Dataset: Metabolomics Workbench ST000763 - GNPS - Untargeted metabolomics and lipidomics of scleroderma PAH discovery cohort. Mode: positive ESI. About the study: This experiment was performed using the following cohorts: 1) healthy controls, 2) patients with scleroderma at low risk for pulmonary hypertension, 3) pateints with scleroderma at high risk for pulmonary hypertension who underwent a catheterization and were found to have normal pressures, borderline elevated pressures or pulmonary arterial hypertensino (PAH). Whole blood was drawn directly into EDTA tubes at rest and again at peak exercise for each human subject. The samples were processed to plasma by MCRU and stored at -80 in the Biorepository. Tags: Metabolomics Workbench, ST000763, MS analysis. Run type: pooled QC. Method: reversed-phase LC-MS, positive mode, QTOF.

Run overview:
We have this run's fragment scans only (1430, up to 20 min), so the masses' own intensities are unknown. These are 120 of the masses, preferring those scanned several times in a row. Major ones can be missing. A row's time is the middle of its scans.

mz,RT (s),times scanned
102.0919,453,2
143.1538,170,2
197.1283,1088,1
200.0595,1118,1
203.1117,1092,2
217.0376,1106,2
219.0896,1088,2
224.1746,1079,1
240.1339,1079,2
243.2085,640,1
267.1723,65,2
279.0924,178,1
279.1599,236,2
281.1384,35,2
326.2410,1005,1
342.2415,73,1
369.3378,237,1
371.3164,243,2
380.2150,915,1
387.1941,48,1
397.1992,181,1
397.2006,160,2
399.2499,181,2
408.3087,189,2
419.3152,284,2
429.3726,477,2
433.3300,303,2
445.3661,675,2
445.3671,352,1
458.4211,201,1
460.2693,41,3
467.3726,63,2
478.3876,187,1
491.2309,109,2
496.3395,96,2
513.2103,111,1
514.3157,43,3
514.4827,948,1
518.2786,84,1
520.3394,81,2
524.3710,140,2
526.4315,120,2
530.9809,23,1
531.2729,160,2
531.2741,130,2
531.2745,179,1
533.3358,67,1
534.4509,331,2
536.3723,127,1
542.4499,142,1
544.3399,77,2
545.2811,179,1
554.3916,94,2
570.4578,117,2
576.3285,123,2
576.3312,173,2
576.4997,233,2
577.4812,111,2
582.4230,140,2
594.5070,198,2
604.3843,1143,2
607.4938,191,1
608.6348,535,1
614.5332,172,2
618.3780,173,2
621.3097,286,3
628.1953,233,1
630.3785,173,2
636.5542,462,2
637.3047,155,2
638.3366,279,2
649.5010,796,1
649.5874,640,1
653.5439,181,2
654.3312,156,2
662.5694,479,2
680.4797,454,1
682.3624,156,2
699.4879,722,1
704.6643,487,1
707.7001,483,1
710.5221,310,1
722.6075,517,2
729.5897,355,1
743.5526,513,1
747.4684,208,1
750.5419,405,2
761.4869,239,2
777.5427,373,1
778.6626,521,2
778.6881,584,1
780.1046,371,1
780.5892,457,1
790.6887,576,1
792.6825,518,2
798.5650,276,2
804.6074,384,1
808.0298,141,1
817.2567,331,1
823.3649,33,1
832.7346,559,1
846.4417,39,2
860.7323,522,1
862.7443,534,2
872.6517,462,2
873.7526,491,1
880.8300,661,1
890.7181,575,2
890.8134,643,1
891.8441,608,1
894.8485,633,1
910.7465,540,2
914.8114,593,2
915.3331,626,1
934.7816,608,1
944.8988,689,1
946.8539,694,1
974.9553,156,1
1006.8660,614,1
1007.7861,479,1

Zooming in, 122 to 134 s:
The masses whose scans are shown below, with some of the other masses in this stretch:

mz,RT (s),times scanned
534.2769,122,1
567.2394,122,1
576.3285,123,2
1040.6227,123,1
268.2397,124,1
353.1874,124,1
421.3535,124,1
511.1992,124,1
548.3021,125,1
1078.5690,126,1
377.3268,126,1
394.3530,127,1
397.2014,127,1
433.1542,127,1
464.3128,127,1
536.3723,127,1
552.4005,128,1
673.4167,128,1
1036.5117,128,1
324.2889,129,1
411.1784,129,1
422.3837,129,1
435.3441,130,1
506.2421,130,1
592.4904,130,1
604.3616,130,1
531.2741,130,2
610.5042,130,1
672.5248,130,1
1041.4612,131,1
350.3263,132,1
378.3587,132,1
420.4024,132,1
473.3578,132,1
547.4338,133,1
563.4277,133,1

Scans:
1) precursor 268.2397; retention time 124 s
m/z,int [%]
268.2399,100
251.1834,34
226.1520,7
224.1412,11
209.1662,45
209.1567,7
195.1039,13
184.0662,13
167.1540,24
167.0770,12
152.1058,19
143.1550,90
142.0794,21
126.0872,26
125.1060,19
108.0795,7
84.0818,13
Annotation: Losses from the precursor: C3H9N to 209.1662. Fragments with one fitting formula: 143.1550 C8H19N2+, 84.0818 C5H10N+. No confident formula. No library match.

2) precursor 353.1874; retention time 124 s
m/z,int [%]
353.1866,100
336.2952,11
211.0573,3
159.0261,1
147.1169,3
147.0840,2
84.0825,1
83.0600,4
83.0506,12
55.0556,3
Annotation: Best ion formula, uncertain: C21H25N2O3+. A better scan would help confirm this.

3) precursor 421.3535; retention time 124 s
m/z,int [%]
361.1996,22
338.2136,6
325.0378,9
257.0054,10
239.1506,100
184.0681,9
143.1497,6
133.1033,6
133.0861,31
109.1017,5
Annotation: C23H49O6+; most likely C23H48O6 as [M+H]+. No structure assigned. A better scan would help confirm this.
Annotated peaks:
- 109.1017: C8H13+
- 239.1506: C10H23O6+

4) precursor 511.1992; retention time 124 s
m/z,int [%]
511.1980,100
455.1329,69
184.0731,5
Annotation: Best ion formula, uncertain: C23H38NaO7P2+. This ion alone may not settle the call.

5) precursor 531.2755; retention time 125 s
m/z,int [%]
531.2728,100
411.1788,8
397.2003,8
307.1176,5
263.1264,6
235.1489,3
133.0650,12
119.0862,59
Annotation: Best ion formula, uncertain: C33H39O6+. This ion alone may not settle the call.
Annotated peaks:
- 119.0862: C9H11+
- 133.0650: C9H9O+
- 235.1489: C18H19+
- 307.1176: C16H19O6+
- 397.2003: C24H29O5+
- 411.1788: C24H27O6+
- 531.2728: C33H39O6+ (precursor)

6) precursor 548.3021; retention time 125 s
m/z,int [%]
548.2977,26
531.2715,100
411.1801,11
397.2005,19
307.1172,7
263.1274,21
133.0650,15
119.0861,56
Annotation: C33H42NO6+; most likely C33H38O6 as [M+NH4]+. No structure assigned.
Annotated peaks:
- 119.0861: C9H11+
- 133.0650: C9H9O+
- 263.1274: C15H19O4+
- 307.1172: C16H19O6+
- 397.2005: C24H29O5+
- 411.1801: C24H27O6+
- 548.2977: C33H42NO6+ (precursor)

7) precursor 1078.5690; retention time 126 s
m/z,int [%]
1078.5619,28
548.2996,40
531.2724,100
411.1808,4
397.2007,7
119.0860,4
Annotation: Appears at about the same time as scan 6, and the two masses fit one molecule, C33H38O6, as [M+NH4]+ there and [2M+NH4]+ here. That would make the ion C66H80NO12+.

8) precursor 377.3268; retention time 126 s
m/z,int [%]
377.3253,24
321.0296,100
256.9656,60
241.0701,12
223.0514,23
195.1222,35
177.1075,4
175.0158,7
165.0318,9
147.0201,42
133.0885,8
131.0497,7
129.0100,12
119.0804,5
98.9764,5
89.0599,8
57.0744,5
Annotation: Best ion formula, uncertain: C21H45O5+.

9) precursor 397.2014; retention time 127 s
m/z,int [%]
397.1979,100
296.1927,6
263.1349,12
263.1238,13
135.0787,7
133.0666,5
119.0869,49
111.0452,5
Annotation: Fragments with one fitting formula: 119.0869 C9H11+, 111.0452 C6H7O2+. No confident formula. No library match.

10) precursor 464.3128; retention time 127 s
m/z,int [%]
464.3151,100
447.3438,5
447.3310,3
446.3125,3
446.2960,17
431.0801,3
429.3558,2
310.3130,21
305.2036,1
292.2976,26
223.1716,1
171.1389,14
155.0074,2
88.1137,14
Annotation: Composition C23H47NO6P+; not identified further. A better scan would help confirm this.

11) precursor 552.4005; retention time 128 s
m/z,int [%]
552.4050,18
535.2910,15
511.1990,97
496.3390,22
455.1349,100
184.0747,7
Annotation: Best ion formula, uncertain: C28H59NO7P+. Some main peaks are unassigned, so the spectrum may be mixed.

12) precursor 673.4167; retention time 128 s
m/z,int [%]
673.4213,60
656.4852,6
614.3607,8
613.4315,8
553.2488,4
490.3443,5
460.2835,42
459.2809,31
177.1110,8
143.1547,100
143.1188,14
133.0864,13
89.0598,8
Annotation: Fragments with one fitting formula: 143.1547 C8H19N2+, 143.1188 C7H15N2O+, 89.0598 C4H9O2+. No confident formula. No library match.

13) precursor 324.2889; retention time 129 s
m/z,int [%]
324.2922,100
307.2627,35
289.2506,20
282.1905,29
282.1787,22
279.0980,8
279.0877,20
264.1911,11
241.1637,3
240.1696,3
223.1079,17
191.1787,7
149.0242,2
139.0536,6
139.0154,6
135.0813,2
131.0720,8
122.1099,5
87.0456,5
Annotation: Best ion formula, uncertain: C20H38NO2+.

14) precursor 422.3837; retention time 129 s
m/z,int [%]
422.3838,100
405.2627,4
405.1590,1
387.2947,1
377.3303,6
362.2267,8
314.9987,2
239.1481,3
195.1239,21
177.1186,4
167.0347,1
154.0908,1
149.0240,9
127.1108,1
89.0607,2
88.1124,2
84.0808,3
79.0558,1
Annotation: Best ion formula, uncertain: C23H52NO5+. A better scan would help confirm this.

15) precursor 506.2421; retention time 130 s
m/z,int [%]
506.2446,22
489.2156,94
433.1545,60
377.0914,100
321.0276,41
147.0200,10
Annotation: C23H42NO7P2+; most likely C23H38O7P2 as [M+NH4]+. No structure assigned.
Annotated peaks:
- 147.0200: C5H8O3P+
- 321.0276: C11H15O7P2+
- 377.0914: C15H23O7P2+
- 433.1545: C19H31O7P2+
- 489.2156: C23H39O7P2+
- 506.2446: C23H42NO7P2+ (precursor)
Possible structures for C23H38O7P2 [M+NH4]+ (probability):
- CC(C)(C)c1cc(C(C)(C)C)c(OP2OCC3(CO2)COP(=O)(O)OC3)c(C(C)(C)C)c1 (in silico): 0.18
- something else: 0.82

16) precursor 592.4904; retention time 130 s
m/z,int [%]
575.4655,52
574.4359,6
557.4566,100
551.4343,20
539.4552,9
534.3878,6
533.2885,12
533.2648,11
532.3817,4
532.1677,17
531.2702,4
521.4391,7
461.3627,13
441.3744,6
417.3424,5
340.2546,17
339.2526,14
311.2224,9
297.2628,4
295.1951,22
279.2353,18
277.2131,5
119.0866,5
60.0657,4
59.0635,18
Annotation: Best ion formula, uncertain: C36H66NO5+. A better scan would help confirm this.
Annotated peaks:
- 119.0866: C9H11+
- 295.1951: C20H25NO+•
- 311.2224: C18H31O4+
- 339.2526: C20H35O4+
- 461.3627: C29H49O4+
- 521.4391: C36H57O2+
- 557.4566: C36H61O4+
- 575.4655: C36H63O5+
Possible structures (probability):
- CC(C(O)C(O)C(O)C(O)C(O)CN)C1CCC2(C)C1CCC1(C)C2CCC2C3(C)CCC(C)C(C)(C)C3CCC21C as [M+H]+: 0.25
- 2-heptacosyl-2,5,7-trihydroxy-3H-chromen-4-one, CCCCCCCCCCCCCCCCCCCCCCCCCCCC1(O)CC(=O)c2c(O)cc(O)cc2O1 as [M+NH4]+: 0.03
- something else: 0.72

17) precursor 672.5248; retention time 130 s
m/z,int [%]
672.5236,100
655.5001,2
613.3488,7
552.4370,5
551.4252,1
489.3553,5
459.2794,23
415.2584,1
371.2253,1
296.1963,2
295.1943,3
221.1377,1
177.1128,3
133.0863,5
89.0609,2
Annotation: C34H74NO11+; most likely C34H70O11 as [M+NH4]+. No structure assigned. Class: Organooxygen compounds.
Annotated peaks:
- 89.0609: C4H9O2+
- 133.0863: C6H13O3+
- 177.1128: C8H17O4+
- 221.1377: C10H21O5+
- 295.1943: C20H25NO+•
- 459.2794: C20H43O11+
- 552.4370: C33H60O6+•
- 655.5001: C34H71O11+
- 672.5236: C34H74NO11+ (precursor)
Possible structures for C34H70O11 [M+NH4]+ (probability):
- CCCCCCCCCCCCCCOCCOCCOCCOCCOCCOCCOCCOCCOCCOCCO: 0.35
- CCCCCCCCCCCCC(C)OCCOCCOCCOCCOCCOCCOCCOCCOCCOCCO (in silico): 0.05
- something else: 0.60

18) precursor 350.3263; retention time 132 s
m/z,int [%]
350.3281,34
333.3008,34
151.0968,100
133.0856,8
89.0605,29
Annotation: Tentatively 2-[2-(2-tridecoxyethoxy)ethoxy]ethanol, CCCCCCCCCCCCCOCCOCCOCCO or a related isomer (C19H40O4, [M+NH4]+). Class: Organooxygen compounds.
Annotated peaks:
- 151.0968: C6H15O4+
- 333.3008: C19H41O4+
- 350.3281: C19H44NO4+ (precursor)

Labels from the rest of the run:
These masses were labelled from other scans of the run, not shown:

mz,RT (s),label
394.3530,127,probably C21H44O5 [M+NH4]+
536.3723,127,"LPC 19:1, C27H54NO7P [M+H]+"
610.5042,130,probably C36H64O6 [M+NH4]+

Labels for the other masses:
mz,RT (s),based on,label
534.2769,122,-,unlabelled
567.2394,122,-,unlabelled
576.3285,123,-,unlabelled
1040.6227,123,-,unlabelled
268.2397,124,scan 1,unlabelled
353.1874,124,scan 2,tentatively C21H25N2O3+
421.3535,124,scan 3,probably C23H48O6 [M+H]+
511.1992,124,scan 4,tentatively C23H38NaO7P2+
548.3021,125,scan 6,probably C33H38O6 [M+NH4]+
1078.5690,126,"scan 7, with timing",probably [2M+NH4]+ of the molecule that gives 548.3021 (C33H38O6)
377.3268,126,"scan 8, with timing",probably [M+H]+ of the molecule that gives 394.3530 (C21H44O5)
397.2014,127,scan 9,unlabelled
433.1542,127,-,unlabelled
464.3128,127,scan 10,probably C23H47NO6P+
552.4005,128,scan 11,tentatively C28H59NO7P+ (the spectrum may be mixed)
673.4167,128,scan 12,unlabelled
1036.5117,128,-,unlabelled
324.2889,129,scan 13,tentatively C20H38NO2+
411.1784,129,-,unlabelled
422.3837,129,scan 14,tentatively C23H52NO5+
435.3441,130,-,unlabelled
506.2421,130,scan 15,probably C23H38O7P2 [M+NH4]+
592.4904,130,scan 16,tentatively C36H66NO5+
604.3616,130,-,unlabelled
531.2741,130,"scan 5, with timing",probably [M+H]+ of the molecule that gives 548.3021 (C33H38O6)
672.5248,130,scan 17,probably C34H70O11 [M+NH4]+
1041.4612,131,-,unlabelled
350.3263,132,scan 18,"tentatively 2-[2-(2-tridecoxyethoxy)ethoxy]ethanol or an isomer, C19H40O4 [M+NH4]+, usually a lab contaminant"
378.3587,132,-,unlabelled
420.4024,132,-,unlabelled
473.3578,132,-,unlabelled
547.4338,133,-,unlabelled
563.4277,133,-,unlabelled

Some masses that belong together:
- At 125 s, 3 masses probably come from one molecule, C33H38O6: 548.3021 [M+NH4]+, 531.2741 [M+H]+ and 1078.5690 [2M+NH4]+.
- At 127 s, 2 masses probably come from one molecule, C21H44O5: 394.3530 [M+NH4]+ and 377.3268 [M+H]+.